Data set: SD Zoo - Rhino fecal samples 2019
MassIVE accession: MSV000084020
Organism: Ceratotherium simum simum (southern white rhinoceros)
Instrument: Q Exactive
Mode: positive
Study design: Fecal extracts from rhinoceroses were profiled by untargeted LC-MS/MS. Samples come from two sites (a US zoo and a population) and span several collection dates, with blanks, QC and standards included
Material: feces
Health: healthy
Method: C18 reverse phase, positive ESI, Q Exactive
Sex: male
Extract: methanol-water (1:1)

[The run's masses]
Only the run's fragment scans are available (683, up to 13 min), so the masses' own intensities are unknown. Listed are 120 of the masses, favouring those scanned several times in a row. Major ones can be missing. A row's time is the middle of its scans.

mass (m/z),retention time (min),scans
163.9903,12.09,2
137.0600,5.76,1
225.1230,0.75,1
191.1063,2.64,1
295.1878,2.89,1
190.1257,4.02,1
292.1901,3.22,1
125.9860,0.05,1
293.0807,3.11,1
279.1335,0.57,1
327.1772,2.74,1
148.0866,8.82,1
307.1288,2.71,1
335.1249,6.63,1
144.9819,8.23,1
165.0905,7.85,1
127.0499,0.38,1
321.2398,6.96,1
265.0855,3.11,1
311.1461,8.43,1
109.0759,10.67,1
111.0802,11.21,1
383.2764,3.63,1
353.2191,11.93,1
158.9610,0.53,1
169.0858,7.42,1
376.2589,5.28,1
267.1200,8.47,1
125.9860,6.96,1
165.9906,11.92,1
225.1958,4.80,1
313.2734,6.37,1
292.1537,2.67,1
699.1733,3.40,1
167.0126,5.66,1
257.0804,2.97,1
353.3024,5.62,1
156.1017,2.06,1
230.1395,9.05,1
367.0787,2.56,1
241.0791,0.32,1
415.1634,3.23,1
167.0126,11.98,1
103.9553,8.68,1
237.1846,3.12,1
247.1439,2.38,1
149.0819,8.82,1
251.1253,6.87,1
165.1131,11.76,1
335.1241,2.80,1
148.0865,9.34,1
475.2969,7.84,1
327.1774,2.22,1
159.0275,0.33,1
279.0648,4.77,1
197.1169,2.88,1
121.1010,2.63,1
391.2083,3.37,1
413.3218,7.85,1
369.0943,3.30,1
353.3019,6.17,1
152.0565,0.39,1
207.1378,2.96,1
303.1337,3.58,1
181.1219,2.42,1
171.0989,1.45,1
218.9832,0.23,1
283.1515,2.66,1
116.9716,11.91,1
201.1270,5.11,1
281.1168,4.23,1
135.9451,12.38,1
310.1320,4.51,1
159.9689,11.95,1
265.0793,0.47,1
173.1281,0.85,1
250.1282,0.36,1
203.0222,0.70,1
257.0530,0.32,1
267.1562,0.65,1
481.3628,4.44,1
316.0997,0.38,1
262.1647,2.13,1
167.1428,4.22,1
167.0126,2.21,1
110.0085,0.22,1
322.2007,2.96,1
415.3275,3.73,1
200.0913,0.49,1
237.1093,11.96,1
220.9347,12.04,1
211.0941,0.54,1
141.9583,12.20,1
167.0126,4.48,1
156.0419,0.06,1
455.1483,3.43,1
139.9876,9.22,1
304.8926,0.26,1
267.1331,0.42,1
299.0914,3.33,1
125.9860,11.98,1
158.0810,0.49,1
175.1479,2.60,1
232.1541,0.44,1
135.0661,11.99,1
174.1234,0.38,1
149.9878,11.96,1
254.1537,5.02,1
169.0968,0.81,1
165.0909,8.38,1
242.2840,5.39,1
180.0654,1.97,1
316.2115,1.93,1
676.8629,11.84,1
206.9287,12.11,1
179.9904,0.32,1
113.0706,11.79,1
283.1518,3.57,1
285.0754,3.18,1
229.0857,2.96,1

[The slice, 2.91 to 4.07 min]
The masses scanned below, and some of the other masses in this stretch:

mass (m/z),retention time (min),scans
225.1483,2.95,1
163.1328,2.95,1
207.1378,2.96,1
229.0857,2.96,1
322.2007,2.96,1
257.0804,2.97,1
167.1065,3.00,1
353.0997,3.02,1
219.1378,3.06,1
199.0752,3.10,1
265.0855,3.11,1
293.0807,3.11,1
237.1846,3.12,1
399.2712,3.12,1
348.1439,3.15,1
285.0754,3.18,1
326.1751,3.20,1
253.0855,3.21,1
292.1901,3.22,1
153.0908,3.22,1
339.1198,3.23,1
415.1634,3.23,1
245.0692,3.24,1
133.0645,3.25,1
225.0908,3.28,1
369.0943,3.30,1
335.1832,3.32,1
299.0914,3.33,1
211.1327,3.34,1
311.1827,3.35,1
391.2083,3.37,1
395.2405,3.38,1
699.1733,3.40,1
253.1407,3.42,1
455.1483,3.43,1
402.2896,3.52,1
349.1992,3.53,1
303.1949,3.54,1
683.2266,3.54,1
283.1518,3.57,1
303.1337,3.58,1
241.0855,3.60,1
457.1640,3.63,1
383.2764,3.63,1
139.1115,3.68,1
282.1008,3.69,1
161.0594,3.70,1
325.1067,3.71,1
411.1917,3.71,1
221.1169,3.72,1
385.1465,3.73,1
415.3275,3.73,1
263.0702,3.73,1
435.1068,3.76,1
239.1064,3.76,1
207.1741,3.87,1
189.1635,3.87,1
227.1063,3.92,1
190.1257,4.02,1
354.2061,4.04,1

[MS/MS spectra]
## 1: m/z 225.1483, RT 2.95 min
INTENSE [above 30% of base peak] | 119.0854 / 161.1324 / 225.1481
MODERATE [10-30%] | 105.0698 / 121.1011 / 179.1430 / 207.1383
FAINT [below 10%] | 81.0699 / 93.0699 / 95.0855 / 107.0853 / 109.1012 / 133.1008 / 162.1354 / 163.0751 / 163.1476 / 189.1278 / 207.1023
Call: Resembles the [M+H]+ spectrum of Lychnopholic acid (C=C1CCC=C(C(=O)O)CC(O)C2C1CC2(C)C, m/z 251.1642); the precursor differs by -C2H2. Formula C13H20O3, [M+H]+. Treat the relationship as a lead only.
Assigned peaks:
- 225.1481 precursor
- 207.1383 C13H19O2+
- 189.1278 C13H17O+
- 179.1430 C12H19O+
- 163.1476 C12H19+
- 161.1324 C12H17+
- 133.1008 C10H13+
- 121.1011 C9H13+
- 119.0854 C9H11+
- 107.0853 C8H11+
- 105.0698 C8H9+
- 95.0855 C7H11+
- 93.0699 C7H9+

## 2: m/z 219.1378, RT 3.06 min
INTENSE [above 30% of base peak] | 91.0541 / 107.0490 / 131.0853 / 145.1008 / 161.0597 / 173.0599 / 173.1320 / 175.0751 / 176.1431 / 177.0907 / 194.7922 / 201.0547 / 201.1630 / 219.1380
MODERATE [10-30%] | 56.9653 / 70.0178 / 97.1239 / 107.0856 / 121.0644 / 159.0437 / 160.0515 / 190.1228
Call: The ion is C14H19O2+.
Assigned peaks:
- 219.1380 precursor
- 177.0907 C11H13O2+
- 175.0751 C11H11O2+
- 173.1320 C13H17+
- 161.0597 C10H9O2+
- 145.1008 C11H13+
- 131.0853 C10H11+
- 121.0644 C8H9O+
- 107.0856 C8H11+
- 107.0490 C7H7O+
- 91.0541 C7H7+

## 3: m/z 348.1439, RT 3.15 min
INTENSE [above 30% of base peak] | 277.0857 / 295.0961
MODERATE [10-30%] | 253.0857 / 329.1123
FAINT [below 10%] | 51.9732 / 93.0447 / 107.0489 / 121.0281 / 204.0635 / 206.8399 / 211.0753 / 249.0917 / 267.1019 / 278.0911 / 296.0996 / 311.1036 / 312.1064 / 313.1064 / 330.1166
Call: C18H22NO6+; most likely C18H18O6 as [M+NH4]+. No structure assigned.
Assigned peaks:
- 313.1064 C18H17O5+
- 295.0961 C18H15O4+
- 277.0857 C18H13O3+
- 267.1019 C17H15O3+
- 253.0857 C16H13O3+
- 249.0917 C17H13O2+
- 211.0753 C14H11O2+
- 121.0281 C7H5O2+
Candidates for C18H18O6 [M+NH4]+, with the chance of each:
- O=C(O)CCc1ccc(Oc2cc(CCC(=O)O)ccc2O)cc1 9%
- O=C(O)CCc1ccc(O)c(-c2cc(CCC(=O)O)ccc2O)c1 8%
- O=C(O)CC(c1cccc(O)c1)C(CC(=O)O)c1cccc(O)c1 (in silico) 3%
- something else 80%

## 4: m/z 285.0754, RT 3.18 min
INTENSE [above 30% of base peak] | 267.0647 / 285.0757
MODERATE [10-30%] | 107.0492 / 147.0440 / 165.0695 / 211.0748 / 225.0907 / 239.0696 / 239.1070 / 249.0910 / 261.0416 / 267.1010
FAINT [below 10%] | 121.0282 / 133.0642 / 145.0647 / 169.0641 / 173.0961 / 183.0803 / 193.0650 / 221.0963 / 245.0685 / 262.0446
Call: The ion is C16H13O5+.
Assigned peaks:
- 285.0757 precursor
- 267.0647 C16H11O4+
- 239.0696 C15H11O3+
- 211.0748 C14H11O2+
- 193.0650 C14H9O+
- 183.0803 C13H11O+
- 169.0641 C12H9O+
- 165.0695 C13H9+
- 147.0440 C9H7O2+
- 145.0647 C10H9O+
- 133.0642 C9H9O+
- 121.0282 C7H5O2+
- 107.0492 C7H7O+
Candidates for C16H12O5 [M+H]+, with the chance of each:
- brazilein, O=C1C=C2CC3(O)COc4cc(O)ccc4C3=C2C=C1O 15%
- something else 85%

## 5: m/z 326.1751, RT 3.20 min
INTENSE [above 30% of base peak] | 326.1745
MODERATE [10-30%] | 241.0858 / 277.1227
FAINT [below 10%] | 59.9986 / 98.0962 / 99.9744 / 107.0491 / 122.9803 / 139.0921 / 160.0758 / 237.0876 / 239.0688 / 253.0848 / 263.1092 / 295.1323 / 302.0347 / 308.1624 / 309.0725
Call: C20H24NO3+; most likely C20H23NO3 as [M+H]+. No structure assigned.
Assigned peaks:
- 326.1745 precursor
- 295.1323 C19H19O3+
- 277.1227 C19H17O2+
- 253.0848 C16H13O3+
- 241.0858 C15H13O3+
- 160.0758 C10H10NO+
- 107.0491 C7H7O+
- 98.0962 C6H12N+

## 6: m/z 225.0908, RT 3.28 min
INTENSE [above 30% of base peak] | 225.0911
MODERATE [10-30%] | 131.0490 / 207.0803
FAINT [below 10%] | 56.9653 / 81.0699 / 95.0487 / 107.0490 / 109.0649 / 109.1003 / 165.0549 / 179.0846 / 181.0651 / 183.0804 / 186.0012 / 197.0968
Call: The ion is C15H13O2+.
Assigned peaks:
- 225.0911 precursor
- 207.0803 C15H11O+
- 197.0968 C14H13O+
- 183.0804 C13H11O+
- 181.0651 C13H9O+
- 179.0846 C14H11+
- 131.0490 C9H7O+
- 109.0649 C7H9O+
- 107.0490 C7H7O+
- 95.0487 C6H7O+

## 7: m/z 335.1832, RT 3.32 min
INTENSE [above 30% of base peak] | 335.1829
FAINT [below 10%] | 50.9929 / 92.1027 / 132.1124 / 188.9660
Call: Best ion formula, uncertain: C17H28NaO5+. This scan alone may not settle the call.

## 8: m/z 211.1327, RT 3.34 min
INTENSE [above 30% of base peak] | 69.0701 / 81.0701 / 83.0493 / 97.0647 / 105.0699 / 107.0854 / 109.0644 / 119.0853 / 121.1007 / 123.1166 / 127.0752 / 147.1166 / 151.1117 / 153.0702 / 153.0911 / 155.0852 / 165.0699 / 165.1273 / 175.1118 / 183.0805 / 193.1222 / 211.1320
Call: The ion is C12H19O3+.
Assigned peaks:
- 211.1320 precursor
- 193.1222 C12H17O2+
- 175.1118 C12H15O+
- 165.1273 C11H17O+
- 153.0911 C9H13O2+
- 151.1117 C10H15O+
- 147.1166 C11H15+
- 127.0752 C7H11O2+
- 123.1166 C9H15+
- 121.1007 C9H13+
- 119.0853 C9H11+
- 109.0644 C7H9O+
- 107.0854 C8H11+
- 105.0699 C8H9+
- 97.0647 C6H9O+
- 83.0493 C5H7O+
- 81.0701 C6H9+
- 69.0701 C5H9+

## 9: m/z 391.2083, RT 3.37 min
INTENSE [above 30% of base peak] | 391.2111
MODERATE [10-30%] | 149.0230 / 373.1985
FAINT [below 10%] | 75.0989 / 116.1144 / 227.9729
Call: The ion is C20H32NaO6+.
Assigned peaks:
- 391.2111 precursor
- 373.1985 C20H30NaO5+
- 149.0230 C8H5O3+

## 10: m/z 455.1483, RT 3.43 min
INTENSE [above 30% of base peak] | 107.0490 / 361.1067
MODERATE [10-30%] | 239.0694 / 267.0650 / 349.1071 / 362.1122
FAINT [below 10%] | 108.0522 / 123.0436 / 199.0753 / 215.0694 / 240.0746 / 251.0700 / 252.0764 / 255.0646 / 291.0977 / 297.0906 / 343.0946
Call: C28H23O6+; most likely C28H22O6 as [M+H]+. No structure assigned.
Assigned peaks:
- 361.1067 C22H17O5+
- 349.1071 C21H17O5+
- 267.0650 C16H11O4+
- 255.0646 C15H11O4+
- 251.0700 C16H11O3+
- 239.0694 C15H11O3+
- 215.0694 C13H11O3+
- 199.0753 C13H11O2+
- 107.0490 C7H7O+
Candidates for C28H22O6 [M+H]+, with the chance of each:
- Ampelopsin F, Oc1ccc(C2c3c(O)cc(O)cc3C3c4c(O)cc(O)cc4C2C3c2ccc(O)cc2)cc1 36%
- Oc1ccc(CC2=C(c3cc(O)cc(O)c3)C(c3ccc(O)cc3)c3c(O)cc(O)cc32)cc1 19%
- Pallidol, Oc1ccc(C2c3c(O)cc(O)cc3C3C(c4ccc(O)cc4)c4c(O)cc(O)cc4C23)cc1 17%
- Ampelopsin D, Oc1ccc(C=C2c3cc(O)cc(O)c3C(c3cc(O)cc(O)c3)C2c2ccc(O)cc2)cc1 5%
- Oc1ccc(C2c3cc(O)cc(O)c3C3C(c4ccc(O)cc4)c4cc(O)cc(O)c4C23)cc1 3%
- something else 20%

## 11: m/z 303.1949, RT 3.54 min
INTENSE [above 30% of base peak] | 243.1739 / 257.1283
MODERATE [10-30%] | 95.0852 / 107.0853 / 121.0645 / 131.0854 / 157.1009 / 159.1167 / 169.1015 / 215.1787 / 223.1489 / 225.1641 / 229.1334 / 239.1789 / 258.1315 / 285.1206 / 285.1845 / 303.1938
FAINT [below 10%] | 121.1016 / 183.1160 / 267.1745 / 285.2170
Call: Best ion formula, uncertain: C19H27O3+.
Assigned peaks:
- 303.1938 precursor
- 285.1845 C19H25O2+
- 267.1745 C19H23O+
- 243.1739 C17H23O+
- 239.1789 C18H23+
- 225.1641 C17H21+
- 223.1489 C17H19+
- 215.1787 C16H23+
- 183.1160 C14H15+
- 169.1015 C13H13+
- 159.1167 C12H15+
- 157.1009 C12H13+
- 131.0854 C10H11+
- 121.1016 C9H13+
- 121.0645 C8H9O+
- 107.0853 C8H11+
- 95.0852 C7H11+

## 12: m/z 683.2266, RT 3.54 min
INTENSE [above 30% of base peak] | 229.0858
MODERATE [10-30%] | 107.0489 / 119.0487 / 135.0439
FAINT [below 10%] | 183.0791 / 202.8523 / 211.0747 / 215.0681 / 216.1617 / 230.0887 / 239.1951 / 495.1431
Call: C42H35O9+; most likely C42H34O9 as [M+H]+. No structure assigned.
Assigned peaks:
- 495.1431 C30H23O7+
- 229.0858 C14H13O3+
- 211.0747 C14H11O2+
- 135.0439 C8H7O2+
- 119.0487 C8H7O+
- 107.0489 C7H7O+
Candidates for C42H34O9 [M+H]+, with the chance of each:
- OC1=CC(C2C(c3ccc(O)cc3)c3c(O)cc4c5c3C2C(c2ccc(O)cc2)c2c(O)cc(O)cc2C5C(c2ccc(O)cc2)O4)CC(O)=C1 8%
- Oc1ccc(CC2c3c4c(cc(O)c3C(c3ccc(O)cc3)C2c2cc(O)cc(O)c2)OC(c2ccc(O)cc2)C4c2cc(O)cc(O)c2)cc1 (in silico) 6%
- OC1=CC2C(C(O)=C1)C(c1ccc(O)cc1)C1c3c(c(O)cc4c3C2C(c2ccc(O)cc2)O4)C(c2ccc(O)cc2O)C1c1ccc(O)cc1 4%
- something else 82%

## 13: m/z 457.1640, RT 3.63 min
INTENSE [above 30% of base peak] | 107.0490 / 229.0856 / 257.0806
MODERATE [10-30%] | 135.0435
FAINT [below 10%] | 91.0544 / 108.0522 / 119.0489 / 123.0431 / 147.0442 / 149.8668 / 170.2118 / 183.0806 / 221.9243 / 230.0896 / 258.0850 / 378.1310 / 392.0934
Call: The ion is C28H25O6+.
Assigned peaks:
- 257.0806 C15H13O4+
- 229.0856 C14H13O3+
- 135.0435 C8H7O2+
- 119.0489 C8H7O+
- 107.0490 C7H7O+

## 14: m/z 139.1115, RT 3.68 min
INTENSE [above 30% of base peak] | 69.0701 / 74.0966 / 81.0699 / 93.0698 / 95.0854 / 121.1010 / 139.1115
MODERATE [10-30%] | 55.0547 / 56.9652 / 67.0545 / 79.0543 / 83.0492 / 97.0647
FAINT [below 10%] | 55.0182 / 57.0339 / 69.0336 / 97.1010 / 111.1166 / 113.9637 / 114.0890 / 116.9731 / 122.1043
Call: The ion is C9H15O+.
Assigned peaks:
- 139.1115 precursor
- 121.1010 C9H13+
- 111.1166 C8H15+
- 97.1010 C7H13+
- 97.0647 C6H9O+
- 95.0854 C7H11+
- 93.0698 C7H9+
- 83.0492 C5H7O+
- 81.0699 C6H9+
- 79.0543 C6H7+
- 69.0701 C5H9+
- 69.0336 C4H5O+
- 67.0545 C5H7+
- 57.0339 C3H5O+
- 55.0547 C4H7+
- 55.0182 C3H3O+
Candidates, with the chance of each:
- Trans,cis-2,6-Nonadienal, CCC=CCCC=CC=O as [M+H]+ 10%
- 4-Hydroxynonenal, CCCCCC(O)C=CC=O as [M+H-H2O]+ 5%
- 2-prop-2-enylcyclohexan-1-one, C=CCC1CCCCC1=O as [M+H]+ 3%
- something else 82%

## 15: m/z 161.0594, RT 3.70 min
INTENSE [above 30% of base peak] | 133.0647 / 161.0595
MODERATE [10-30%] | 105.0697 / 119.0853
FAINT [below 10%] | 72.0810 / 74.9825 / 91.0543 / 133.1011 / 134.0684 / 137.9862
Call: The ion is C10H9O2+.
Assigned peaks:
- 161.0595 precursor
- 133.0647 C9H9O+
- 105.0697 C8H9+
- 91.0543 C7H7+

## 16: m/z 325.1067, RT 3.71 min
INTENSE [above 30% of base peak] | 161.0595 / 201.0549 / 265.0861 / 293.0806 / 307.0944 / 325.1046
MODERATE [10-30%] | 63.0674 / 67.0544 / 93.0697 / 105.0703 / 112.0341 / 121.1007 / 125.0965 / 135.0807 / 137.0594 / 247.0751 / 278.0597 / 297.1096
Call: The ion is C19H17O5+.
Assigned peaks:
- 325.1046 precursor
- 293.0806 C18H13O4+
- 265.0861 C17H13O3+
- 247.0751 C17H11O2+
- 201.0549 C12H9O3+
- 161.0595 C10H9O2+
- 137.0594 C8H9O2+
- 135.0807 C9H11O+
- 105.0703 C8H9+
- 93.0697 C7H9+
- 67.0544 C5H7+

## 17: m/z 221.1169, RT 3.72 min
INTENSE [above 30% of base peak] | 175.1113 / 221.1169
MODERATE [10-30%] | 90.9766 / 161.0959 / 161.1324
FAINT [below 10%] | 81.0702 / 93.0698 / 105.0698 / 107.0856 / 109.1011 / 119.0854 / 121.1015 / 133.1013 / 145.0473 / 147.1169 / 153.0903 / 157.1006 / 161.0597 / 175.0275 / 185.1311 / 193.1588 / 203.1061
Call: C13H17O3+; most likely C13H16O3 as [M+H]+. No structure assigned.
Assigned peaks:
- 221.1169 precursor
- 203.1061 C13H15O2+
- 175.1113 C12H15O+
- 161.0959 C11H13O+
- 161.0597 C10H9O2+
- 157.1006 C12H13+
- 153.0903 C9H13O2+
- 147.1169 C11H15+
- 133.1013 C10H13+
- 121.1015 C9H13+
- 119.0854 C9H11+
- 109.1011 C8H13+
- 107.0856 C8H11+
- 105.0698 C8H9+
- 93.0698 C7H9+
- 81.0702 C6H9+

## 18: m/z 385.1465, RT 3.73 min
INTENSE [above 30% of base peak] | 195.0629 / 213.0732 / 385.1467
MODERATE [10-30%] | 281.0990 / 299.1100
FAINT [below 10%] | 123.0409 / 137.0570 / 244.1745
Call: [M+Na]+ of C16H26O9, probably CC(O)CC(=O)OC(C)CC(=O)OC(C)CC(=O)OC(C)CC(=O)O. Class: Carboxylic acids and derivatives.
Assigned peaks:
- 385.1467 precursor
- 299.1100 C12H20NaO7+
- 281.0990 C12H18NaO6+
- 213.0732 C8H14NaO5+
- 195.0629 C8H12NaO4+
- 137.0570 C6H10NaO2+
- 123.0409 C5H8NaO2+
Candidates for C16H26O9 [M+Na]+, with the chance of each:
- CC(O)CC(=O)OC(C)CC(=O)OC(C)CC(=O)OC(C)CC(=O)O 77%
- something else 23%

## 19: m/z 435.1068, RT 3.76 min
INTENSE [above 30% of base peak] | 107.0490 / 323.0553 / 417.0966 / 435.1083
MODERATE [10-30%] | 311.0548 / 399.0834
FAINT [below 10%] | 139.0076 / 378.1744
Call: The ion is C24H19O8+.
Assigned peaks:
- 435.1083 precursor
- 417.0966 C24H17O7+
- 323.0553 C18H11O6+
- 311.0548 C17H11O6+
- 107.0490 C7H7O+

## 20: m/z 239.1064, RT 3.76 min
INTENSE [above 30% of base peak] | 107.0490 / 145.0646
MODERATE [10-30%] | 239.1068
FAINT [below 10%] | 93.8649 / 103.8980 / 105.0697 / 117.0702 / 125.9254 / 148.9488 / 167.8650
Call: C16H15O2+; most likely C16H14O2 as [M+H]+. No structure assigned.
Assigned peaks:
- 239.1068 precursor
- 145.0646 C10H9O+
- 117.0702 C9H9+
- 107.0490 C7H7O+

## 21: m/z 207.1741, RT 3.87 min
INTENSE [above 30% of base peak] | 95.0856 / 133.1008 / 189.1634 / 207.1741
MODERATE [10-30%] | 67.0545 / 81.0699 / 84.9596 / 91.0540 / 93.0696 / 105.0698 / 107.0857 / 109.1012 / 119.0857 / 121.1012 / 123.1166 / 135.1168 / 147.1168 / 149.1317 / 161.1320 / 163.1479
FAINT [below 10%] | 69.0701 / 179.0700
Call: The ion is C14H23O+.
Assigned peaks:
- 207.1741 precursor
- 189.1634 C14H21+
- 163.1479 C12H19+
- 161.1320 C12H17+
- 149.1317 C11H17+
- 147.1168 C11H15+
- 135.1168 C10H15+
- 133.1008 C10H13+
- 123.1166 C9H15+
- 121.1012 C9H13+
- 119.0857 C9H11+
- 109.1012 C8H13+
- 107.0857 C8H11+
- 105.0698 C8H9+
- 95.0856 C7H11+
- 93.0696 C7H9+
- 91.0540 C7H7+
- 81.0699 C6H9+
- 69.0701 C5H9+
- 67.0545 C5H7+

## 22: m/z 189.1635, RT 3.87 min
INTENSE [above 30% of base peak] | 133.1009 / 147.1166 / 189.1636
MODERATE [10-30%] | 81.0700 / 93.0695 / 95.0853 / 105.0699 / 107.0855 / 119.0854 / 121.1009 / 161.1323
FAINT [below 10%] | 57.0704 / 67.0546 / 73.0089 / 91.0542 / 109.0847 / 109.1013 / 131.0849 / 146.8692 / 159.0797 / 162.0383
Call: The ion is C14H21+.
Assigned peaks:
- 189.1636 precursor
- 161.1323 C12H17+
- 147.1166 C11H15+
- 133.1009 C10H13+
- 131.0849 C10H11+
- 121.1009 C9H13+
- 119.0854 C9H11+
- 109.1013 C8H13+
- 107.0855 C8H11+
- 105.0699 C8H9+
- 95.0853 C7H11+
- 93.0695 C7H9+
- 91.0542 C7H7+
- 81.0700 C6H9+
- 67.0546 C5H7+
- 57.0704 C4H9+
Candidates for C14H22O [M+H-H2O]+, with the chance of each:
- C=C(C)C1CCC2(C)CCC(O)C=C2C1 7%
- CC1(O)CCC2C=CCC3C(C21)C3(C)C (in silico) 3%
- CC1=CC2(C=CC(C)O2)C(C(C)C)CC1 3%
- something else 87%

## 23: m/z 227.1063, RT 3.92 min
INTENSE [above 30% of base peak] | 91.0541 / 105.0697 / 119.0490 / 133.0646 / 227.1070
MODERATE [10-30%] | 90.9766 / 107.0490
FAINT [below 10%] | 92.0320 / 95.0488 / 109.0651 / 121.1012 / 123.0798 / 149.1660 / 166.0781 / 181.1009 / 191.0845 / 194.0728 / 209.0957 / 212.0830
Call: The ion is C15H15O2+. Class: Stilbenes.
Assigned peaks:
- 227.1070 precursor
- 209.0957 C15H13O+
- 191.0845 C15H11+
- 181.1009 C14H13+
- 133.0646 C9H9O+
- 123.0798 C8H11O+
- 119.0490 C8H7O+
- 109.0651 C7H9O+
- 107.0490 C7H7O+
- 105.0697 C8H9+
- 91.0541 C7H7+

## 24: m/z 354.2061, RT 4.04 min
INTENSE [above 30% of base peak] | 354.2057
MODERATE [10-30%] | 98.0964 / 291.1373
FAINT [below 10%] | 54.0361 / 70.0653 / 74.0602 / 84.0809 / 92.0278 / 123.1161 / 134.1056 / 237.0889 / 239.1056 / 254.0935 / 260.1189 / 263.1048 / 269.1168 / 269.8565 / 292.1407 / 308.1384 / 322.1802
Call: The ion is C22H28NO3+.
Assigned peaks:
- 354.2057 precursor
- 322.1802 C21H24NO2+
- 291.1373 C20H19O2+
- 269.1168 C17H17O3+
- 254.0935 C16H14O3+•
- 239.1056 C16H15O2+
- 123.1161 C9H15+
- 98.0964 C6H12N+
- 84.0809 C5H10N+
- 74.0602 C3H8NO+
- 70.0653 C4H8N+

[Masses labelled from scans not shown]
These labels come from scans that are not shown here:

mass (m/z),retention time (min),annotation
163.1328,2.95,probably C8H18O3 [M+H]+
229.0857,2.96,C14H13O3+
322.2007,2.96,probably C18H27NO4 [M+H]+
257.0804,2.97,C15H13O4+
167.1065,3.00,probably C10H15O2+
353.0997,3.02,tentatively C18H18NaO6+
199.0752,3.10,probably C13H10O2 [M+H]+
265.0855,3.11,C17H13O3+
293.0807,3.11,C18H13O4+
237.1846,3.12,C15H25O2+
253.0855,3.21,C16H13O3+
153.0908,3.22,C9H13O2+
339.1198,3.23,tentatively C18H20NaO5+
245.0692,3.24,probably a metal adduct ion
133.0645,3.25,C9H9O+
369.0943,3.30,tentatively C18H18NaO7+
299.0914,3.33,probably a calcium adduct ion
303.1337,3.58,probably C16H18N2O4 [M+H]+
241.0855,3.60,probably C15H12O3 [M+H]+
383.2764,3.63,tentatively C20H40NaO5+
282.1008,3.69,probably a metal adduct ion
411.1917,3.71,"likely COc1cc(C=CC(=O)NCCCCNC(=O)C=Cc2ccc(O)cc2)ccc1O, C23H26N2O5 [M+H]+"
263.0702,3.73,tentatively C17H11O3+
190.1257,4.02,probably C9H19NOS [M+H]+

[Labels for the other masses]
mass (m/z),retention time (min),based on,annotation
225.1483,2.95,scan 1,probably C13H20O3 [M+H]+
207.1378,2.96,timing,probably [M+H-H2O]+ of the molecule that gives 225.1483 (C13H20O3)
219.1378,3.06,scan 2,C14H19O2+
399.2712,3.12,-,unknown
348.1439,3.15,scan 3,probably C18H18O6 [M+NH4]+
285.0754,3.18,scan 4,C16H13O5+
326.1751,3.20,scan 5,probably C20H23NO3 [M+H]+
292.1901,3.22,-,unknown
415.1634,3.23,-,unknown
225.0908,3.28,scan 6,C15H13O2+
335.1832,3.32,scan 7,tentatively C17H28NaO5+
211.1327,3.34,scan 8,C12H19O3+
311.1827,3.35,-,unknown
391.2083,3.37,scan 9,C20H32NaO6+
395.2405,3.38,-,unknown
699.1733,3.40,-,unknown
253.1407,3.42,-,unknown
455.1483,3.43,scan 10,probably C28H22O6 [M+H]+
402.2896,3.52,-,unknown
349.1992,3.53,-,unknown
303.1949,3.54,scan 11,tentatively C19H27O3+
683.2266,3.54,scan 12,probably C42H34O9 [M+H]+
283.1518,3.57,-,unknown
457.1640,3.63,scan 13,C28H25O6+
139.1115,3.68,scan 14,C9H15O+
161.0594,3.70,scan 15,C10H9O2+
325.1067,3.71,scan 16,C19H17O5+
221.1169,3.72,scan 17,probably C13H16O3 [M+H]+
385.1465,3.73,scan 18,"likely CC(O)CC(=O)OC(C)CC(=O)OC(C)CC(=O)OC(C)CC(=O)O, C16H26O9 [M+Na]+"
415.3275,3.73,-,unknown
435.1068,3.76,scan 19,C24H19O8+
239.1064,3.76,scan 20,probably C16H14O2 [M+H]+
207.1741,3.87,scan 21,C14H23O+
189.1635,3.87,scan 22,C14H21+
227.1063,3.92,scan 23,C15H15O2+
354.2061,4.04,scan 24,C22H28NO3+

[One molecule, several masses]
- At 2.95 min, 2 masses probably come from one molecule, C13H20O3: 225.1483 [M+H]+ and 207.1378 [M+H-H2O]+.